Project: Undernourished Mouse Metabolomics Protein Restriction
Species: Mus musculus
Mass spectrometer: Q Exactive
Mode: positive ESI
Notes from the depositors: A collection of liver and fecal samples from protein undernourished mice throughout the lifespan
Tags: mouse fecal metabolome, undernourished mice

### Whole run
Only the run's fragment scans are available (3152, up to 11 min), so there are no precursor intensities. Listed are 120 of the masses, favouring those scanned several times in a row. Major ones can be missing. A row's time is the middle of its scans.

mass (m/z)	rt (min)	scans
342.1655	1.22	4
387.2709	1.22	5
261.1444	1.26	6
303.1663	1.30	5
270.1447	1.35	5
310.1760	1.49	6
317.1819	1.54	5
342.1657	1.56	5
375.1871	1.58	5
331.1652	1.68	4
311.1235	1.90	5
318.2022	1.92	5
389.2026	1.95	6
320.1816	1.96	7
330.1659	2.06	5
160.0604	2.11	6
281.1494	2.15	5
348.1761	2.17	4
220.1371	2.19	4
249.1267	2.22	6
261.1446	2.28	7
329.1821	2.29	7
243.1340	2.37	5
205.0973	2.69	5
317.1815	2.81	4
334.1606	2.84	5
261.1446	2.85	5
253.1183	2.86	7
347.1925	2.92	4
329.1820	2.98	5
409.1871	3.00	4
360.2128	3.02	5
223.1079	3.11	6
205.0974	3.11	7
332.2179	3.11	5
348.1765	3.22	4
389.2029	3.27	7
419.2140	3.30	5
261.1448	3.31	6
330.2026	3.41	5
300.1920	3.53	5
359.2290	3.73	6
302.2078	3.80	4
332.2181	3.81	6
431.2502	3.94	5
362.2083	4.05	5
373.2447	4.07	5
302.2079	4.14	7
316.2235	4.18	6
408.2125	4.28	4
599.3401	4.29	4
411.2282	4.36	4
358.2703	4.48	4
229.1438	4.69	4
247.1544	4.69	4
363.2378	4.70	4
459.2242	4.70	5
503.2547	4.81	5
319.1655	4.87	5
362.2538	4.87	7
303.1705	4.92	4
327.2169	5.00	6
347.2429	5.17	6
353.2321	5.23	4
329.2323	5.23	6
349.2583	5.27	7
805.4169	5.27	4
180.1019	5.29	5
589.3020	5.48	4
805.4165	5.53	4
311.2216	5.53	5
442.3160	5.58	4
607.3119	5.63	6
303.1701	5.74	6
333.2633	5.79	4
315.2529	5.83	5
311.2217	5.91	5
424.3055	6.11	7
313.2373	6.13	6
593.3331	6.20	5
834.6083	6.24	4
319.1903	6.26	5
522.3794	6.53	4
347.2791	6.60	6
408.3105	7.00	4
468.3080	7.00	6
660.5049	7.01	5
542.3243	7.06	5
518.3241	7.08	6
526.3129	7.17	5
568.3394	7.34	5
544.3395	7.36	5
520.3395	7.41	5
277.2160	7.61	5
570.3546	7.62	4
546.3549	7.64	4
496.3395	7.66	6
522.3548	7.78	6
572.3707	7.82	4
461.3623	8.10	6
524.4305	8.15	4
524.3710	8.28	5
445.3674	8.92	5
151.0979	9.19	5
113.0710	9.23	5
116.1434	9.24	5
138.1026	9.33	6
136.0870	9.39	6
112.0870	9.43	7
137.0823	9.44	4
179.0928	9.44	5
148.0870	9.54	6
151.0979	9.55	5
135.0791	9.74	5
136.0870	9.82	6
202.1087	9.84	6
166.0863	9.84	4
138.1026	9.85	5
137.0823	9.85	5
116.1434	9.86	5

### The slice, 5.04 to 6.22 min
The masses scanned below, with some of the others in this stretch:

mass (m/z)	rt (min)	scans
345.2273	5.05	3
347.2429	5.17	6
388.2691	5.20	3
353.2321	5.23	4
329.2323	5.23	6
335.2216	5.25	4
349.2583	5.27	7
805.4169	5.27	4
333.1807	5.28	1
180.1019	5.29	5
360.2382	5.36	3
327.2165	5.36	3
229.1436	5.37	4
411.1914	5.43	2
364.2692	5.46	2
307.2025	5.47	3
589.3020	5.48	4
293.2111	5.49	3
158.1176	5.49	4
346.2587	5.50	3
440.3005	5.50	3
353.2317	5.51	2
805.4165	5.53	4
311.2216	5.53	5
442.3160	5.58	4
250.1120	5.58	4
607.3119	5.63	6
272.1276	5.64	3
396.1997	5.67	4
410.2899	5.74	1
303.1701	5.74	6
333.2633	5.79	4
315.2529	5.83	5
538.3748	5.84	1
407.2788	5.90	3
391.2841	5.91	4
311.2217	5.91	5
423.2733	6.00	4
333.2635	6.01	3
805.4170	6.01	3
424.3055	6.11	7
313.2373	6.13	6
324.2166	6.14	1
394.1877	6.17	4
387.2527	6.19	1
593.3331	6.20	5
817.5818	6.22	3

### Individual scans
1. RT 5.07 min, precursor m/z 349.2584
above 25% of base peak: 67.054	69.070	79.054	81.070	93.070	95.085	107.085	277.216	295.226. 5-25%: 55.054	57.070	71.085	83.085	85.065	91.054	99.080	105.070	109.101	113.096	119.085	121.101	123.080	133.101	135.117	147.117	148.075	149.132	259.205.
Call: Fragments: 295.226 C18H31O3+, 277.216 C18H29O2+. Likely formula C18H36O6 ([M+H]+, ion C18H37O6+). Confidence 0.98. Likely class: Fatty Acyls.
Structure candidates for C18H36O6 [M+H]+, most likely first: 0.19 9,10,12,13-Tetrahydroxyoctadecanoic acid, CCCCCC(O)C(O)CC(O)C(O)CCCCCCCC(=O)O; 0.05 O=C(O)CCCCCCCC(O)CCC(O)C(O)CCCCCO (in silico); 0.76 none of these

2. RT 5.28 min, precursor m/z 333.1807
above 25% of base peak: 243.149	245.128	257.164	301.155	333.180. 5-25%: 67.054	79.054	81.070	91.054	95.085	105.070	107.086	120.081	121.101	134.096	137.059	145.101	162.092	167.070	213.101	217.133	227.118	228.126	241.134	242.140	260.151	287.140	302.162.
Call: Fragment formulas: 301.155 C17H21N2O3+, 257.164 C16H21N2O+. Likely formula C18H24N2O4 ([M+H]+, ion C18H25N2O4+). Confidence 0.79.

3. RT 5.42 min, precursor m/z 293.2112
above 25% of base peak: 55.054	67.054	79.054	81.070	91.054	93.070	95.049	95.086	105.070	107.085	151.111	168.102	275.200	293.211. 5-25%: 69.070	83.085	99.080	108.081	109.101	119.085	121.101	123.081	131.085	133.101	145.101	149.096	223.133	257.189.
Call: Peaks explained: 275.200 C18H27O2+, 151.111 C10H15O+, 95.049 C6H7O+. The ion is C18H29O3+. Confidence 1.00.

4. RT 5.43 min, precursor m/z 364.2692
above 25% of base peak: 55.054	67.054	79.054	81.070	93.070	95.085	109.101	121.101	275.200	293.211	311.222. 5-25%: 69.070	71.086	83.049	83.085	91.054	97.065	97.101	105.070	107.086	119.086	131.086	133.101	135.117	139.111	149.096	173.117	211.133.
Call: Fragment formulas: 293.211 C18H29O3+, 275.200 C18H27O2+, 81.070 C6H9+, 67.054 C5H7+. Likely formula C18H34O6 ([M+NH4]+, ion C18H38NO6+). Confidence 0.97. Likely class: Fatty Acyls.
Structure candidates for C18H34O6 [M+NH4]+, most likely first: 0.46 Phloionic acid, O=C(O)CCCCCCCC(O)C(O)CCCCCCCC(=O)O; 0.54 none of these

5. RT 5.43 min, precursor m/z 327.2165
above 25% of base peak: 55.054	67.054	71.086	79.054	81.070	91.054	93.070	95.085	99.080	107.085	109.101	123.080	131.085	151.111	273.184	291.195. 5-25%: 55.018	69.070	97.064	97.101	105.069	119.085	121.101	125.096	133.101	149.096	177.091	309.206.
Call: Fragment formulas: 291.195 C18H27O3+, 273.184 C18H25O2+, 95.085 C7H11+, 81.070 C6H9+, 79.054 C6H7+, 67.054 C5H7+. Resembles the [M+H-H2O]+ spectrum of FA 18:2;O3 (m/z 311.2217); the precursor differs by +O. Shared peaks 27, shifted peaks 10. That gives C18H31O5+. Reads as an extra oxygen (hydroxylated or oxidized form). Treat the relationship as a lead only.

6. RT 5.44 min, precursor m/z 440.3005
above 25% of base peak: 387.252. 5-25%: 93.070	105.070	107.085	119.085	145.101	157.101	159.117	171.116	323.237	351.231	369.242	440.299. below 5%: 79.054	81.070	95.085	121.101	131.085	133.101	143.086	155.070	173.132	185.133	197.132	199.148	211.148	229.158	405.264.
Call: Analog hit: 3-Dehydrocholic acid | CC(CCC(=O)O)C1CCC2C3C(O)CC4CC(=O)CCC4(C)C3CC(O)C12C | [M+NH4]+ | delta +15.9949 | +O. (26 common, 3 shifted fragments) That gives C24H38O6 ([M+NH4]+). Reads as an extra oxygen (hydroxylated or oxidized form). Treat the relationship as a lead only.

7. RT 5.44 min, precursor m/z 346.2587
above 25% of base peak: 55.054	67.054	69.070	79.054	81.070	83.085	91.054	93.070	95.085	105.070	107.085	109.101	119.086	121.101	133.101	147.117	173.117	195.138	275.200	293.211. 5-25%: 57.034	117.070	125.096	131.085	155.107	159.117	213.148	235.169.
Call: Peaks explained: 275.200 C18H27O2+, 81.070 C6H9+. Likely formula C18H32O5 ([M+NH4]+, ion C18H36NO5+). Confidence 0.97. Likely class: Fatty Acyls.

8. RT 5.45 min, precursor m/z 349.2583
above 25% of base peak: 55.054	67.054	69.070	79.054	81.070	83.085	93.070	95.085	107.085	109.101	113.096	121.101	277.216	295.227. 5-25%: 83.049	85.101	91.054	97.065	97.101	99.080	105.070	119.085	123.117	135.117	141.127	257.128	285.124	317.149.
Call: Fragments: 295.227 C18H31O3+, 95.085 C7H11+, 81.070 C6H9+, 67.054 C5H7+. Likely formula C18H36O6 ([M+H]+, ion C18H37O6+). Confidence 0.96.
Structure candidates for C18H36O6 [M+H]+, most likely first: 0.19 9,10,12,13-Tetrahydroxyoctadecanoic acid, CCCCCC(O)C(O)CC(O)C(O)CCCCCCCC(=O)O; 0.05 O=C(O)CCCCCCCC(O)CCC(O)C(O)CCCCCO (in silico); 0.76 none of these

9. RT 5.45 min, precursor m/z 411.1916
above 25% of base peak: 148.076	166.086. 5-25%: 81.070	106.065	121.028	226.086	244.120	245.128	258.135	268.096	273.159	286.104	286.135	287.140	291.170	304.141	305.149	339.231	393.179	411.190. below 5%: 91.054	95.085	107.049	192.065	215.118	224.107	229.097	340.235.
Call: Fragment formulas: 166.086 C9H12NO2+, 148.076 C9H10NO+. Best ion formula, uncertain: C23H27N2O5+. Confidence 0.84.

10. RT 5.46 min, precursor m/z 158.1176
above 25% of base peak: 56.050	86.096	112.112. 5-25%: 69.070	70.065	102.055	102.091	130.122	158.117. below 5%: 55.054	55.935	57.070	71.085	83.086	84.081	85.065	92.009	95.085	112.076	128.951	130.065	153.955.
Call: Assigned product ions: 112.112 C7H14N+, 86.096 C5H12N+, 69.070 C5H9+, 56.050 C3H6N+. Likely formula C8H15NO2 ([M+H]+, ion C8H16NO2+). Confidence 0.87.
Structure candidates for C8H15NO2 [M+H]+, most likely first: 0.13 2-(ethenylamino)-4-methylpentanoic acid, C=CNC(CC(C)C)C(=O)O; 0.04 2-methyl-4-(2-methylpropyl)-1,3-oxazolidin-5-one, CC(C)CC1NC(C)OC1=O; 0.83 none of these

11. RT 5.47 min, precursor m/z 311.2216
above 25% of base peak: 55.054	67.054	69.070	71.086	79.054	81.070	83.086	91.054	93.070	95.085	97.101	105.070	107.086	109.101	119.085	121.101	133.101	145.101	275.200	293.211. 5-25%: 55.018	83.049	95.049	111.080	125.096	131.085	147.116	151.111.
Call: Comes out with scan 4, and together they fit one molecule, C18H34O6, as [M+NH4]+ there and [M+H-2H2O]+ here. That would make the ion C18H31O4+.

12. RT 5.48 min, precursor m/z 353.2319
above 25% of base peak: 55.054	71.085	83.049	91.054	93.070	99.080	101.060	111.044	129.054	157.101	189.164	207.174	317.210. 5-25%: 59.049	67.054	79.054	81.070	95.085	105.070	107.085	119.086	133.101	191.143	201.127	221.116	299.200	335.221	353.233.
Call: Assigned ions: 207.174 C14H23O+, 111.044 C6H7O2+, 101.060 C5H9O2+, 93.070 C7H9+, 83.049 C5H7O+, 55.054 C4H7+. The ion is C20H33O5+. Confidence 0.99.

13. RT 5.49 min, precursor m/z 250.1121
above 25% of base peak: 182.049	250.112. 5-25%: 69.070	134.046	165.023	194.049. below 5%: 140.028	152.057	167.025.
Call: Assigned ions: 194.049 C7H8N5S+, 182.049 C6H8N5S+, 134.046 C5H4N5+, 69.070 C5H9+. The ion is C11H16N5S+. Confidence 0.99. Likely class: Imidazopyrimidines.

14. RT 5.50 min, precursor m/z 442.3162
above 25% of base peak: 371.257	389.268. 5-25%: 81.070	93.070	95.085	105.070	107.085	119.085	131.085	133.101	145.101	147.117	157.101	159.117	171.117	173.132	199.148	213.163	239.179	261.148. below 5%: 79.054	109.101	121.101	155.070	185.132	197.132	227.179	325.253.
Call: Peaks explained: 389.268 C24H37O4+, 371.257 C24H35O3+, 213.163 C16H21+, 145.101 C11H13+. The ion is C24H44NO6+. Confidence 1.00.

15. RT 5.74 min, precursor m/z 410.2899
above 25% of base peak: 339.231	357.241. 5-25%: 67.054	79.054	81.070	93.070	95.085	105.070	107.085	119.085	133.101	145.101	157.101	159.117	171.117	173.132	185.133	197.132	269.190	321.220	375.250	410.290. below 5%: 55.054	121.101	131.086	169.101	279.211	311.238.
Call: Fragments: 357.241 C23H33O3+, 339.231 C23H31O2+, 321.220 C23H29O+, 171.117 C13H15+. Level 3: related to the [M+NH4]+ ion of 3-Dehydrocholic acid, CC(CCC(=O)O)C1CCC2C3C(O)CC4CC(=O)CCC4(C)C3CC(O)C12C, with -CH2 (-14.0157 Da). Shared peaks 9, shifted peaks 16. Formula C23H36O5, [M+NH4]+. Treat the relationship as a lead only.

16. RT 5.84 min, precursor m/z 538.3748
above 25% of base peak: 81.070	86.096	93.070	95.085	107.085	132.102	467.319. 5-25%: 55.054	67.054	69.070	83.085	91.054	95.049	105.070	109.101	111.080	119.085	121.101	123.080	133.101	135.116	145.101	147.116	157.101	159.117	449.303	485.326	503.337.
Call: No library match. Tentative formulas, best first: C30H52NO7+, score 0.59. If right, neutral C30H51NO7, [M+H]+. Under C30H52NO7+: assigned ions: 132.102 C6H14NO2+, 107.085 C8H11+, 86.096 C5H12N+, 81.070 C6H9+. Neutral losses: H2O + NH3 to 503.337.

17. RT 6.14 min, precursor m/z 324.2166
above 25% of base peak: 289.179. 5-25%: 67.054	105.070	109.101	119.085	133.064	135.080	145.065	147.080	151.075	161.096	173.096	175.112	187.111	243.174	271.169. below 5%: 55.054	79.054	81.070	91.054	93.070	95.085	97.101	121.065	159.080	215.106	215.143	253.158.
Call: Peaks explained: 289.179 C18H25O3+, 175.112 C12H15O+. Likely formula C18H26O4 ([M+NH4]+, ion C18H30NO4+). Confidence 0.98.

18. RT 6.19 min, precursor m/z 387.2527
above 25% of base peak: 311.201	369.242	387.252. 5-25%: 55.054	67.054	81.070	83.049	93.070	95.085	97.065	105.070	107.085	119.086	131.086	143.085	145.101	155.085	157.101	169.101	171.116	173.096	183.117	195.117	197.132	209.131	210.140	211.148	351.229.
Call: Fragments: 369.242 C24H33O3+, 183.117 C14H15+, 155.085 C12H11+, 105.070 C8H9+. Level 3: related to the [M+H]+ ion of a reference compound, CC(CCC(=O)O)C1CCC2C3CC(=O)C4CC(O)CCC4(C)C3CCC12C, with -H4 (-4.0313 Da). 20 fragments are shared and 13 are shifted. Formula C24H34O4, [M+H]+. The scaffold is a hypothesis.

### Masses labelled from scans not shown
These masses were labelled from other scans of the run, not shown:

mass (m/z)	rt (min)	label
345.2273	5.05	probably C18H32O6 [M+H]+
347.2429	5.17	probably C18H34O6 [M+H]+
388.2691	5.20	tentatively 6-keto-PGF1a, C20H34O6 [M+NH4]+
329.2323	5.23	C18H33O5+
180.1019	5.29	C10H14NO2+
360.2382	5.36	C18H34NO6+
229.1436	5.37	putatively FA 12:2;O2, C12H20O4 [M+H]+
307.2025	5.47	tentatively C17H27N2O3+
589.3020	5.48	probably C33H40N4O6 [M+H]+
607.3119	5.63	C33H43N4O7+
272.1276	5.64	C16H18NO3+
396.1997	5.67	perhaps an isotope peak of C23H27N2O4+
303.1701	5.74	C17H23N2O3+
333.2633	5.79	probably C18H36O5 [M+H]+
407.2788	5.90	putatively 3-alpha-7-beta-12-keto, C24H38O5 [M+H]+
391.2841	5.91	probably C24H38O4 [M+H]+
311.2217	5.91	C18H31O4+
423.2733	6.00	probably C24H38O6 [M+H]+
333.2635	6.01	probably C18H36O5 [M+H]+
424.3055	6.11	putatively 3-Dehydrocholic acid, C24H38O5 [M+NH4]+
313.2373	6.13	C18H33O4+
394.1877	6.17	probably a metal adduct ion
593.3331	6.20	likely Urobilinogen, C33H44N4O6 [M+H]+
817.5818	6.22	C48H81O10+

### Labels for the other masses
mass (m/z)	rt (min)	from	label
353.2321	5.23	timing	probably [M+H-H2O]+ of the molecule that gives 388.2691 (tentatively 6-keto-PGF1a)
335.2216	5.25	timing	probably [M+H-2H2O]+ of the molecule that gives 388.2691 (tentatively 6-keto-PGF1a)
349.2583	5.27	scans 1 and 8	probably C18H36O6 [M+H]+
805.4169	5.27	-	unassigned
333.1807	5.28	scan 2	probably C18H24N2O4 [M+H]+
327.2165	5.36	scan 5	C18H31O5+
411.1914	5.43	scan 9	tentatively C23H27N2O5+
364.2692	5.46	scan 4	probably C18H34O6 [M+NH4]+
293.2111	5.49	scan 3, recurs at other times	C18H29O3+ (perhaps background, or a peak's tail)
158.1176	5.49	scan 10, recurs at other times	probably C8H15NO2 [M+H]+ (perhaps background, or a peak's tail)
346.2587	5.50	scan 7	probably C18H32O5 [M+NH4]+
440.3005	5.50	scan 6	probably C24H38O6 [M+NH4]+
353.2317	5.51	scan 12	C20H33O5+
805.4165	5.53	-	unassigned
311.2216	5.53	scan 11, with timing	probably [M+H-2H2O]+ of the molecule that gives 364.2692 (C18H34O6)
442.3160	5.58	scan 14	C24H44NO6+
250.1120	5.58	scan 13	C11H16N5S+
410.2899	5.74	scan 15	probably C23H36O5 [M+NH4]+
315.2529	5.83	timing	probably [M+H-H2O]+ of the molecule that gives 333.2633 (C18H36O5)
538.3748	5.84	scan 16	unassigned
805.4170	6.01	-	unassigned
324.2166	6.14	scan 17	probably C18H26O4 [M+NH4]+
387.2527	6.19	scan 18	probably C24H34O4 [M+H]+

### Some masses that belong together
- At 5.20 min, 3 masses probably come from one molecule, tentatively 6-keto-PGF1a (C20H34O6): 388.2691 [M+NH4]+, 353.2321 [M+H-H2O]+ and 335.2216 [M+H-2H2O]+.
- At 5.46 min, 2 masses probably come from one molecule, C18H34O6: 364.2692 [M+NH4]+ and 311.2216 [M+H-2H2O]+.
- At 5.79 min, 2 masses probably come from one molecule, C18H36O5: 333.2633 [M+H]+ and 315.2529 [M+H-H2O]+.